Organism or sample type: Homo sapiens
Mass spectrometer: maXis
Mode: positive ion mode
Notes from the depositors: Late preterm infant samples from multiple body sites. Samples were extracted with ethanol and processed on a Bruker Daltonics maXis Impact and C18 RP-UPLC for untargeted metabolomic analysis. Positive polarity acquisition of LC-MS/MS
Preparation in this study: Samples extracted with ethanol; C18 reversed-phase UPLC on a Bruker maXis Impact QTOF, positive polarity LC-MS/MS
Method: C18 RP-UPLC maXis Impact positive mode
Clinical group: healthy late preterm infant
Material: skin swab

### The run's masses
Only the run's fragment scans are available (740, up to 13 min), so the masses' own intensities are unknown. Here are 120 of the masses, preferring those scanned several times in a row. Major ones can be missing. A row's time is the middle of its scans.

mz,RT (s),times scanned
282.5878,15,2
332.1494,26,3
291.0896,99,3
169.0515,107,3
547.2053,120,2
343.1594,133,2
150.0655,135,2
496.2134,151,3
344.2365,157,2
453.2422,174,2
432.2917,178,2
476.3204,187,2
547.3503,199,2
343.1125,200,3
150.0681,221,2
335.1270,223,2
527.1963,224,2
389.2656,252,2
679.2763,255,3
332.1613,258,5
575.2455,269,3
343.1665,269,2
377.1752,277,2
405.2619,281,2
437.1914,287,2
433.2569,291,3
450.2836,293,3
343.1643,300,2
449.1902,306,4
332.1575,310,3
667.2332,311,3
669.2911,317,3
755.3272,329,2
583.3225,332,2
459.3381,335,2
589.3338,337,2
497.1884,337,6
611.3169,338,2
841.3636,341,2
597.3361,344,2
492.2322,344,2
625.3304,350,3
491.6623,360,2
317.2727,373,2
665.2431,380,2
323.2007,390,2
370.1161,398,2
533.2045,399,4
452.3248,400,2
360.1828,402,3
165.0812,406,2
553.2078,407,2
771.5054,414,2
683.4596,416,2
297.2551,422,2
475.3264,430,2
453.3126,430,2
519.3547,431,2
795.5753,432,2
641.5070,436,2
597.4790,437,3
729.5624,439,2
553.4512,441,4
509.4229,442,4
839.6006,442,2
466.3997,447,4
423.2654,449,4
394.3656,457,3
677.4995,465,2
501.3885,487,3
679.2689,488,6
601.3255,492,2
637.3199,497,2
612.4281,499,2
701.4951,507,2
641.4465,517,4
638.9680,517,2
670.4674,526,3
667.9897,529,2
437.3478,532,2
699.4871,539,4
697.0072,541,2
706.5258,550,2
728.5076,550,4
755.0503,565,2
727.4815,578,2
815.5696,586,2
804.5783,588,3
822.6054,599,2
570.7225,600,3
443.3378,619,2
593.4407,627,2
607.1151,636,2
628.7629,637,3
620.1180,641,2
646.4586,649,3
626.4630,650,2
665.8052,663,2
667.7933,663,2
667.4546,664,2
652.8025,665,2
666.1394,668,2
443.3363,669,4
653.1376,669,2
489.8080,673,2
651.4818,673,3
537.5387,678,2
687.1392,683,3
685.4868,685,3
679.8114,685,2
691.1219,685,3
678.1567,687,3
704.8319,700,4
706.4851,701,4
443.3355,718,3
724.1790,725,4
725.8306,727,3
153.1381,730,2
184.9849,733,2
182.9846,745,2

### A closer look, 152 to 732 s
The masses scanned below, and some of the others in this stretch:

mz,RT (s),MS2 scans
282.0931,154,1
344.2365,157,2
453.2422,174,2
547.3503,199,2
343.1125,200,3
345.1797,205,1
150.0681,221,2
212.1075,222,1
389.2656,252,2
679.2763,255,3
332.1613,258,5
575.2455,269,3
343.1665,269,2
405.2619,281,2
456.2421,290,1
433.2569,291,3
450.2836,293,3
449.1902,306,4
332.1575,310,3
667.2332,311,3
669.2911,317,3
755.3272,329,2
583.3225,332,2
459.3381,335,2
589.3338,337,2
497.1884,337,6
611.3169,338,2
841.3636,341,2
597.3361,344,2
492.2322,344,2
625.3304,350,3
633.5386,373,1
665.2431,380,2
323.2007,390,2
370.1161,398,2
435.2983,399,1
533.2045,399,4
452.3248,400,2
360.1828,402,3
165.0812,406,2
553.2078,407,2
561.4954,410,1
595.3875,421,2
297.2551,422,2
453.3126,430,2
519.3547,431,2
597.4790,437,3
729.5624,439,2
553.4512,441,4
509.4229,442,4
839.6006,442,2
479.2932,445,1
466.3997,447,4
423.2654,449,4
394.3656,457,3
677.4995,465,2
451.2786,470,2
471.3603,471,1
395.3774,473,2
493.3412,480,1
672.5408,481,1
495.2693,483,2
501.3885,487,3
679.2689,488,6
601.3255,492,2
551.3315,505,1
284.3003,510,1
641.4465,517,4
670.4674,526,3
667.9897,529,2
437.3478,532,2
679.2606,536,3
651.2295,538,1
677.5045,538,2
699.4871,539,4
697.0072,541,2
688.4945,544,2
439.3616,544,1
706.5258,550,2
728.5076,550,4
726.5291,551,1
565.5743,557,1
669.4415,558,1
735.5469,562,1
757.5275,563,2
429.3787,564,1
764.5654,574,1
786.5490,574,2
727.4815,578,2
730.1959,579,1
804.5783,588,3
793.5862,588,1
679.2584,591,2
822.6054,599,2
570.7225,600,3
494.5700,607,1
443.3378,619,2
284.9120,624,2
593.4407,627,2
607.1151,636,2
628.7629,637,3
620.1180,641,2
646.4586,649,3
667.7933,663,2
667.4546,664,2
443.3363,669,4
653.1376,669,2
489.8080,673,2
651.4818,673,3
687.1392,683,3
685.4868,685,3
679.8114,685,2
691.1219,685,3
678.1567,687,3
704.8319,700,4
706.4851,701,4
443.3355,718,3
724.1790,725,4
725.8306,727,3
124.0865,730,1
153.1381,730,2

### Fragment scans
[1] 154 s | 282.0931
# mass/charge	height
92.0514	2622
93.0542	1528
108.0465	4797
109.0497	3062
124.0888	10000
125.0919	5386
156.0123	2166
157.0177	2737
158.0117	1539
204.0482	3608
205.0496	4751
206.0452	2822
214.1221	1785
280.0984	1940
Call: Losses from the precursor: C6H6 to 204.0482. Small ions: 93.0542 C3H9O3+. No formula scored well. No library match.

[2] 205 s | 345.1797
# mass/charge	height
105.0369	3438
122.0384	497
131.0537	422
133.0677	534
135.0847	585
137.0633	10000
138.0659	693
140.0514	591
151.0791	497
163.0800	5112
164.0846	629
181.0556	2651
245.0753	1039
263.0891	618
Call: Ion formula probably C19H25N2O4+. This scan alone may not settle the call. Much of the strong signal is not assigned to this ion.

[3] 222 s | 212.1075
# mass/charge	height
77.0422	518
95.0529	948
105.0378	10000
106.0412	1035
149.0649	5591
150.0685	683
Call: Candidate ion formulas, none certain: C6H18N3O3S+, score 0.38. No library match.

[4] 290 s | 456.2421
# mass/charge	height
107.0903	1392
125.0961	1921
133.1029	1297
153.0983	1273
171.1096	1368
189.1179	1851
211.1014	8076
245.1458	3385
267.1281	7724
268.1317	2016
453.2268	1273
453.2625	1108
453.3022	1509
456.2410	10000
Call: Candidate ion formulas, none certain: C23H38NO6S+, score 0.17. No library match.

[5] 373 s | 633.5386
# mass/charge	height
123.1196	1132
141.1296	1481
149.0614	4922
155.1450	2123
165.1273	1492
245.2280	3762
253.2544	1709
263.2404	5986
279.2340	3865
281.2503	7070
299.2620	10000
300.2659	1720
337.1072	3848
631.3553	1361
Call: Composition C36H73O8+; not identified further.
Peak formulas, by exact mass:
- 299.2620 C18H35O3+
- 281.2503 C18H33O2+
- 279.2340 C18H31O2+
- 263.2404 C18H31O+
- 253.2544 C17H33O+
- 245.2280 C18H29+
- 165.1273 C11H17O+
- 155.1450 C10H19O+
- 149.0614 C9H9O2+
- 141.1296 C9H17O+

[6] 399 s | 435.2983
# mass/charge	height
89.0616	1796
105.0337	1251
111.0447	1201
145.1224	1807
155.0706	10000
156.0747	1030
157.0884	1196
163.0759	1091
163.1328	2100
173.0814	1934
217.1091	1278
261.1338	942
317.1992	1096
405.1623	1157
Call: Ion formula probably C22H43O8+. This ion alone may not settle the call.
Peak formulas, by exact mass:
- 317.1992 C16H29O6+
- 261.1338 C12H21O6+
- 217.1091 C10H17O5+
- 173.0814 C8H13O4+
- 163.1328 C8H19O3+
- 163.0759 C10H11O2+
- 155.0706 C8H11O3+
- 145.1224 C8H17O2+
- 111.0447 C6H7O2+
- 105.0337 C7H5O+
- 89.0616 C4H9O2+

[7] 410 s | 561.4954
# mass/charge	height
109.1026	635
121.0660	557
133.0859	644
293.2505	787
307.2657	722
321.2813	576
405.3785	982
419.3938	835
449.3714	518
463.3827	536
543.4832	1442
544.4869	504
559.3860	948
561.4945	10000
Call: Composition C36H65O4+; not identified further.
Peak formulas, by exact mass:
- 561.4945 C36H65O4+ precursor
- 543.4832 C36H63O3+
- 463.3827 C29H51O4+
- 419.3938 C28H51O2+
- 321.2813 C21H37O2+
- 307.2657 C20H35O2+
- 293.2505 C19H33O2+
- 121.0660 C8H9O+
- 109.1026 C8H13+

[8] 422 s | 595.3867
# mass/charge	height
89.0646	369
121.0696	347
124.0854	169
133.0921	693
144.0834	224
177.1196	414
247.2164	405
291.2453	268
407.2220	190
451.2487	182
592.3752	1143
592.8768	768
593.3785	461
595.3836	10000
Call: Ion formula probably C31H56NaO9+. This scan alone may not settle the call.

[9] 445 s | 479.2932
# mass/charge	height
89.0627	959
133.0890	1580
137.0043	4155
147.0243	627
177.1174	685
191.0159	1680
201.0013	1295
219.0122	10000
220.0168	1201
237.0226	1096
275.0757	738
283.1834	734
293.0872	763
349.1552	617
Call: Candidate ion formulas, none certain: C26H43N2O4S+, score 0.12. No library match.

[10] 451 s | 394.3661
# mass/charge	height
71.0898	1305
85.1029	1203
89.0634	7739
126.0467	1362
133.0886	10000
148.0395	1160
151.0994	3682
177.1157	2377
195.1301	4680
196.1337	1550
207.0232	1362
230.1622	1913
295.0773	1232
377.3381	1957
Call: Losses from the precursor: NH3 to 377.3381. Small ions: 85.1029 C6H13+. No formula scored well. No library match.

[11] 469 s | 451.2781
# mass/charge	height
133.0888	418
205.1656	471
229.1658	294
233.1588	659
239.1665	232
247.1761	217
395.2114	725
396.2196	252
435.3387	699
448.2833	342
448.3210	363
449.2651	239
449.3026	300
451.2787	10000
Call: Ion formula probably C27H40NaO4+. This ion alone may not settle the call.

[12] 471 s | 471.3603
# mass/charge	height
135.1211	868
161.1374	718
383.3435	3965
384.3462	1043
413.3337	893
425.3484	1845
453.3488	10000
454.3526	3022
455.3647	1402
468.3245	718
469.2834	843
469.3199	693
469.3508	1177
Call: Ion formula probably C29H47N2O3+. This scan alone may not settle the call.
Peak formulas, by exact mass:
- 453.3488 C29H45N2O2+
- 425.3484 C28H45N2O+
- 383.3435 C26H43N2+

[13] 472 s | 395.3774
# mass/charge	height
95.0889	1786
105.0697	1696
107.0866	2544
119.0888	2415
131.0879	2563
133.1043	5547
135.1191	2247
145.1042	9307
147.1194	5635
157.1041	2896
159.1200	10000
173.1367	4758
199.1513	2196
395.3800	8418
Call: Small ions: 107.0866 C8H11+. No formula scored well. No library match.

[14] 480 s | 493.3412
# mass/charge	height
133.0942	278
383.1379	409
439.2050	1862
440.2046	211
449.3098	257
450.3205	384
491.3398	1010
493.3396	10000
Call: Ion formula probably C29H46N2NaO3+. This ion alone may not settle the call.

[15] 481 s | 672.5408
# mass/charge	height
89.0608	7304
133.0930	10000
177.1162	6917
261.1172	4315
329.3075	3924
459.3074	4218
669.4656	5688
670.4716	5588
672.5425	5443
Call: Ion formula probably C38H74NO8+. This scan alone may not settle the call.

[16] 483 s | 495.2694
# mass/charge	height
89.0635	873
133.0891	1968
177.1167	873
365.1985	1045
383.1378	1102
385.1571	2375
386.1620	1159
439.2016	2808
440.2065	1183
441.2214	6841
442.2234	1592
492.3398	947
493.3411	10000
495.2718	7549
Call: Ion formula probably C30H40O4P+. This scan alone may not settle the call.

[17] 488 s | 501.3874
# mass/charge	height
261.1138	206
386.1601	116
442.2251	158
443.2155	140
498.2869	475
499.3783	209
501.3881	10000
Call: Ion formula probably C32H51O4+. The selected precursor is its M+2 isotope peak.

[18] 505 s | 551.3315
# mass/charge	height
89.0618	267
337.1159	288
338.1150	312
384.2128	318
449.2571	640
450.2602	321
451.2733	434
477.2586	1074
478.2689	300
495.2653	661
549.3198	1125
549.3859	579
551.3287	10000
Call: Ion formula probably C33H44FN2O4+. This scan alone may not settle the call.
Chance of each structure for C33H43FN2O4 [M+H]+:
- Cc1nc2c(cc(C3CCC(C)(C)CC3)n2C)c(-c2cc(F)c3c(c2C)CCCO3)c1C(OC(C)(C)C)C(=O)O (27%)
- other (73%)
Peak formulas, by exact mass:
- 551.3287 C33H44FN2O4+ precursor
- 495.2653 C29H36FN2O4+
- 477.2586 C29H34FN2O3+
- 337.1159 C19H17N2O4+

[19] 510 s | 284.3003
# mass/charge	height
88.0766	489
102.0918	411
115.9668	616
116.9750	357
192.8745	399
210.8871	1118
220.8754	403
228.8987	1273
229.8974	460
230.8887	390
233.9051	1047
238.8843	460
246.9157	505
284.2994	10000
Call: Reads as inorganic or metal-containing ion. This scan alone may not settle the call.

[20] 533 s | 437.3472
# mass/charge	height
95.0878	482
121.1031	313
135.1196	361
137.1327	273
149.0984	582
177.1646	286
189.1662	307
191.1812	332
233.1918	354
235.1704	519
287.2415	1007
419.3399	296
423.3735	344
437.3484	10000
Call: Losses from the precursor: H2O to 419.3399. Small ions: 121.1031 C9H13+. No formula scored well. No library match.

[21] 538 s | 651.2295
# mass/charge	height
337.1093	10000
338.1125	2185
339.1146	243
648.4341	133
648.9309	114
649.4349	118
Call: Candidate ion formulas, none certain: C31H39O15+, score 0.29. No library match.

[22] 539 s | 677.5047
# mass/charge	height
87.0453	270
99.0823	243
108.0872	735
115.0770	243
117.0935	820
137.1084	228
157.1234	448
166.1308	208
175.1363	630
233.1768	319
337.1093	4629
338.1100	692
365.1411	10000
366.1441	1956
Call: Ion formula probably C37H70N2NaO7+. This scan alone may not settle the call.

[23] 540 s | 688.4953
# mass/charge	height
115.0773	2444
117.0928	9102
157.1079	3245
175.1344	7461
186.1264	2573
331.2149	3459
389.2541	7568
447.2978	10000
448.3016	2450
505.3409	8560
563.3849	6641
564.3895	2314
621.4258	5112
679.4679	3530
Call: Small ions: 117.0928 C6H13O2+, 115.0773 C6H11O2+. No formula scored well. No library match.

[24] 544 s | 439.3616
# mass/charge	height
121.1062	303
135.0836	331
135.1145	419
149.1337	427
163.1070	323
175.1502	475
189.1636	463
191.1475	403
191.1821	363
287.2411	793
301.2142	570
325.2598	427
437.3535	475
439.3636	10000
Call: Composition C30H47O2+; not identified further. This scan alone may not settle the call.

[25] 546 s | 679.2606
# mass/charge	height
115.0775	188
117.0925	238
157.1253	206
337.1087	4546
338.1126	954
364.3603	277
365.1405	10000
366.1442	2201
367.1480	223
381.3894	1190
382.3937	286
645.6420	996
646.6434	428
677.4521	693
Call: Candidate ion formulas, none certain: C33H43O15+, score 0.43. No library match.

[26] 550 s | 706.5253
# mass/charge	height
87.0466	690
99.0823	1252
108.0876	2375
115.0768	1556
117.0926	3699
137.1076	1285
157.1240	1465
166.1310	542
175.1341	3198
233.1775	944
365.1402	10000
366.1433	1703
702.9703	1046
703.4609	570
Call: Ion formula probably C41H73NO6P+. This ion alone may not settle the call.

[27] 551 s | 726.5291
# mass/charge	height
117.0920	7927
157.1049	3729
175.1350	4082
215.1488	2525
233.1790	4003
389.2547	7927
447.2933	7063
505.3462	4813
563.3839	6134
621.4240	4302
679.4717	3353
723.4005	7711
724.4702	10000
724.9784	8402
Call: Ion formula probably C41H75NO7P+. The selected precursor is its M+2 isotope peak.

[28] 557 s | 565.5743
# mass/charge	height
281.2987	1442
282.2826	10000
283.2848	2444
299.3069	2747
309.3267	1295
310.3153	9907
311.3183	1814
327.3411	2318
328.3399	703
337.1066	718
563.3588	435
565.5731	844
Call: Tentatively N-[2-(hexadecanoylamino)ethyl]octadecanamide, CCCCCCCCCCCCCCCCCC(=O)NCCNC(=O)CCCCCCCCCCCCCCC or a related isomer (C36H72N2O2, [M+H]+). This scan alone may not settle the call.
Peak formulas, by exact mass:
- 565.5731 C36H73N2O2+ precursor
- 327.3411 C20H43N2O+
- 309.3267 C20H41N2+
- 299.3069 C18H39N2O+
- 282.2826 C18H36NO+
- 281.2987 C18H37N2+

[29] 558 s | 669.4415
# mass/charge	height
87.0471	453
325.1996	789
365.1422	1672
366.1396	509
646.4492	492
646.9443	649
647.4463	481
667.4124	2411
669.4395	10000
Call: Ion formula probably C35H67NaO8P+. This ion alone may not settle the call.

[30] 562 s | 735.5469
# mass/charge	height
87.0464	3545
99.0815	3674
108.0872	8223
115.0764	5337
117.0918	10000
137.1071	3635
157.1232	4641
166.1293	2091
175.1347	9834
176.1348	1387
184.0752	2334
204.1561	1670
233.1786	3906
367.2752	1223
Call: Ion formula probably C42H76N2O6P+. This scan alone may not settle the call.
Peak formulas, by exact mass:
- 157.1232 C9H17O2+
- 137.1071 C8H13N2+
- 117.0918 C6H13O2+
- 115.0764 C6H11O2+
- 99.0815 C6H11O+

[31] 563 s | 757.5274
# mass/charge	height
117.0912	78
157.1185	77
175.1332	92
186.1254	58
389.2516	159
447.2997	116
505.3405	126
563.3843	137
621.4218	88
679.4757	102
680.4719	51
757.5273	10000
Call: Ion formula probably C42H75N2NaO6P+. This ion alone may not settle the call.
Peak formulas, by exact mass:
- 757.5273 C42H75N2NaO6P+ precursor
- 679.4757 C36H69N2NaO6P+
- 186.1254 C11H17NNa+
- 175.1332 C9H19O3+
- 117.0912 C6H13O2+

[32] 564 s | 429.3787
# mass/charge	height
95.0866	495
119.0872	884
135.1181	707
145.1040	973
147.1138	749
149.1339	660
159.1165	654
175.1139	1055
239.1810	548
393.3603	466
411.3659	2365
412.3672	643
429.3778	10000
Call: Composition C29H49O2+; not identified further. This scan alone may not settle the call.
Peak formulas, by exact mass:
- 429.3778 C29H49O2+ precursor
- 411.3659 C29H47O+
- 175.1139 C12H15O+
- 159.1165 C12H15+
- 149.1339 C11H17+
- 135.1181 C10H15+
- 119.0872 C9H11+
- 95.0866 C7H11+

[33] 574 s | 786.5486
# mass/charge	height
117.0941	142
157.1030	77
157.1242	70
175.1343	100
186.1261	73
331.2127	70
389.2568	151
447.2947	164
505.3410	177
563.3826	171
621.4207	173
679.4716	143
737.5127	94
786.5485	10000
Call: Tentatively the lipid PC O-36:6 (C44H78NO7P, [M+Na]+). This ion alone may not settle the call.
Peak formulas, by exact mass:
- 786.5485 C44H78NNaO7P+ precursor
- 175.1343 C9H19O3+
- 157.1242 C9H17O2+
- 157.1030 C12H13+

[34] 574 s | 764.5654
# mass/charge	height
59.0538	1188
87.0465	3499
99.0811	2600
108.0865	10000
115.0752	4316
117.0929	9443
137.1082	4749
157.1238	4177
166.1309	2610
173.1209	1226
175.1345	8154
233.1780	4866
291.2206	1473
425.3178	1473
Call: Elutes with scan 33, and together they fit one molecule, C44H78NO7P, as [M+Na]+ there and [M+H]+ here. So this ion is probably C44H79NO7P+.
Peak formulas, by exact mass:
- 425.3178 C25H46O3P+
- 175.1345 C9H19O3+
- 157.1238 C9H17O2+
- 117.0929 C6H13O2+
- 115.0752 C6H11O2+
- 99.0811 C6H11O+

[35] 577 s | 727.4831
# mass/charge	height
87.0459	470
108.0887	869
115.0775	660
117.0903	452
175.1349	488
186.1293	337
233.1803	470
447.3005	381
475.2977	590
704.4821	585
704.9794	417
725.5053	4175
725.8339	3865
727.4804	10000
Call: Small ions: 115.0775 C6H11O2+, 87.0459 C4H7O2+. No formula scored well. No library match.

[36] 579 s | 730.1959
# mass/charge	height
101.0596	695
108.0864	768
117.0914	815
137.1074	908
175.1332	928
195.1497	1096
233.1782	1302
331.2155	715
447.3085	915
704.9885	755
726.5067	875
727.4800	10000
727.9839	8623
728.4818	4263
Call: No formula scored well. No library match.

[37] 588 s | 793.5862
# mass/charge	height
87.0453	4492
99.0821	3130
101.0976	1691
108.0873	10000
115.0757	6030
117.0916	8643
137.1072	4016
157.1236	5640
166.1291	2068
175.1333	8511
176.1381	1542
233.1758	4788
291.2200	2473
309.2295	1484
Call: Small ions: 87.0453 C4H7O2+. No formula scored well. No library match.

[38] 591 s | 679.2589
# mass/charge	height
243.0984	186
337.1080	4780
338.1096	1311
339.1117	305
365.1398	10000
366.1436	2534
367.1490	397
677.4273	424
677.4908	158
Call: Candidate ion formulas, none certain: C33H43O15+, score 0.44; C31H44NaO15+, score 0.09. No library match.

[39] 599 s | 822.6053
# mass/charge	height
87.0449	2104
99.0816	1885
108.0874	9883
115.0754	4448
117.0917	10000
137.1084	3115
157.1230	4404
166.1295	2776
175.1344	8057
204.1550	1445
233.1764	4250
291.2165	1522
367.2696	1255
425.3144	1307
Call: Small ions: 137.1084 C8H13N2+, 87.0449 C4H7O2+. No formula scored well. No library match.

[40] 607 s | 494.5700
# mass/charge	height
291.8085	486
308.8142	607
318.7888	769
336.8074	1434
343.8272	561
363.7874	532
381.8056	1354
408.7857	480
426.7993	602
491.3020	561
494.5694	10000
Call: Reads as inorganic or metal-containing ion.

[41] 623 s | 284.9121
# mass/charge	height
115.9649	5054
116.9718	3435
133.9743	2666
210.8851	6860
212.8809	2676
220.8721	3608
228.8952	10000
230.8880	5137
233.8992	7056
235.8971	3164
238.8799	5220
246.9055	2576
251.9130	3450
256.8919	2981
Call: Reads as inorganic or metal-containing ion.

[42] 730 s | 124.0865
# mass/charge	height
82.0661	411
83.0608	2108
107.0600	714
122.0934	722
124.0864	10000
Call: Composition C6H10N3+; not identified further.
Peak formulas, by exact mass:
- 124.0864 C6H10N3+ precursor
- 107.0600 C6H7N2+
- 83.0608 C4H7N2+
- 82.0661 C5H8N+

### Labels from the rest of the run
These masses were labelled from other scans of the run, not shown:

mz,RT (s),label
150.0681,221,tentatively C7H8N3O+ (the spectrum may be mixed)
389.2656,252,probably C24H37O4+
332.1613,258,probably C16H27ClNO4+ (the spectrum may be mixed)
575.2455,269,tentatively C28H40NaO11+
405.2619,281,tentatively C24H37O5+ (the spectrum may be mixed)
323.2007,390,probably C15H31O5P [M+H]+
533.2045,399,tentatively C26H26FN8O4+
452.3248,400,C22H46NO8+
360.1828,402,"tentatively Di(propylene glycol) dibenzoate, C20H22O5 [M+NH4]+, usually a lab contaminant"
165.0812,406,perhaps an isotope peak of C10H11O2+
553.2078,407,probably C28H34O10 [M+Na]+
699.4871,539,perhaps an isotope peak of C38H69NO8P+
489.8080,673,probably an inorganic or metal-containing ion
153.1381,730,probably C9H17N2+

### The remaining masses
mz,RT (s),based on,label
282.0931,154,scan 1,not assigned
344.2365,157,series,"likely a PEG-type polymer or detergent, one of a series with steps of C2H4O"
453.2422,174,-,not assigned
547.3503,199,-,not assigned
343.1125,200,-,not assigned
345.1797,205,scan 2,tentatively C19H25N2O4+ (the spectrum may be mixed)
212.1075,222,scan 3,not assigned
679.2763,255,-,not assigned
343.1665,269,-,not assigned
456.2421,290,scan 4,not assigned
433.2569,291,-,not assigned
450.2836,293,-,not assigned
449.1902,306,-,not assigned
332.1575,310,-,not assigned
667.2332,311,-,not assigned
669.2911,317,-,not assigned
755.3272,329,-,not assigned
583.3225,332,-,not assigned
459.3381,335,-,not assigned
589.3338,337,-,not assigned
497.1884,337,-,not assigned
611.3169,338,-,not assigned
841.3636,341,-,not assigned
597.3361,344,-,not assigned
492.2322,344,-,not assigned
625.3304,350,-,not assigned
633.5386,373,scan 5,C36H73O8+
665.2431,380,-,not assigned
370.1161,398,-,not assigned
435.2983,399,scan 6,tentatively C22H43O8+
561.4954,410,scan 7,C36H65O4+
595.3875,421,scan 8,tentatively C31H56NaO9+
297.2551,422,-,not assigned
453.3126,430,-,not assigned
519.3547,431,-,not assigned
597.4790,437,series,"likely a PEG-type polymer or detergent, one of a series with steps of C2H4O"
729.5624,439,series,"likely a PEG-type polymer or detergent, one of a series with steps of C2H4O"
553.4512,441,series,"likely a PEG-type polymer or detergent, one of a series with steps of C2H4O"
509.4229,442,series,"likely a PEG-type polymer or detergent, one of a series with steps of C2H4O"
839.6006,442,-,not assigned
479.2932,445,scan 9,not assigned
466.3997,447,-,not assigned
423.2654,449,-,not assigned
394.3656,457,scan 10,not assigned
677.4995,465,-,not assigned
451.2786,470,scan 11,tentatively C27H40NaO4+
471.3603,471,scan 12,tentatively C29H47N2O3+
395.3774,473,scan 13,not assigned
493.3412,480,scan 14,tentatively C29H46N2NaO3+
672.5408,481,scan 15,tentatively C38H74NO8+
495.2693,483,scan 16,tentatively C30H40O4P+
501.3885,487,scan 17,perhaps an isotope peak of C32H51O4+
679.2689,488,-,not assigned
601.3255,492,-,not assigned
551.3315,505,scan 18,tentatively C33H44FN2O4+
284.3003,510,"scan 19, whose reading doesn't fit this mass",not assigned
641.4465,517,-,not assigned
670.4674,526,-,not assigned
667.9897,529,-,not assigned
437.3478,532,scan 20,not assigned
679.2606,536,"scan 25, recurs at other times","not assigned (perhaps background, or a peak's tail)"
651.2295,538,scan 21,not assigned
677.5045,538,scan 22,tentatively C37H70N2NaO7+
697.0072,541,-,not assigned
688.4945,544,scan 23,not assigned
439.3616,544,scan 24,probably C30H47O2+
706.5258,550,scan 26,tentatively C41H73NO6P+
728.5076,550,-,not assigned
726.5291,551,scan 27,perhaps an isotope peak of C41H75NO7P+
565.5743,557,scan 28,"tentatively N-[2-(hexadecanoylamino)ethyl]octadecanamide or an isomer, C36H72N2O2 [M+H]+, usually a lab contaminant"
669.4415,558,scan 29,tentatively C35H67NaO8P+
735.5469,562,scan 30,tentatively C42H76N2O6P+
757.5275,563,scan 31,tentatively C42H75N2NaO6P+
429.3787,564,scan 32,probably C29H49O2+
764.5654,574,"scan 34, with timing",probably [M+H]+ of the molecule that gives 786.5490 (tentatively PC O-36:6)
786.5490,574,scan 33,"tentatively PC O-36:6, C44H78NO7P [M+Na]+"
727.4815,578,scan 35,not assigned
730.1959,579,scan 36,not assigned
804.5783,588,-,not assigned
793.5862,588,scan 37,not assigned
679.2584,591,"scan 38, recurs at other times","not assigned (perhaps background, or a peak's tail)"
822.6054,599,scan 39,not assigned
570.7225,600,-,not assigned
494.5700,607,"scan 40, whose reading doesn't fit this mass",not assigned
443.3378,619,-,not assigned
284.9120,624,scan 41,probably an inorganic or metal-containing ion
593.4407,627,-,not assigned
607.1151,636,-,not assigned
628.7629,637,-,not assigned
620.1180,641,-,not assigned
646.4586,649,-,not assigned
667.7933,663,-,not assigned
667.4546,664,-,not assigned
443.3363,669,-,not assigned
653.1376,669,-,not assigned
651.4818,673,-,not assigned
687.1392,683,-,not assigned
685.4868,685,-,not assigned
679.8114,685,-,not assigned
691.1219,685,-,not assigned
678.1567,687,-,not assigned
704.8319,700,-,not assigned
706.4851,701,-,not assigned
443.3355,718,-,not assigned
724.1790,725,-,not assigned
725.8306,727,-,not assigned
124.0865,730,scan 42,C6H10N3+

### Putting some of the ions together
- At 574 s, 2 masses probably come from one molecule, tentatively PC O-36:6 (C44H78NO7P): 786.5490 [M+Na]+ and 764.5654 [M+H]+.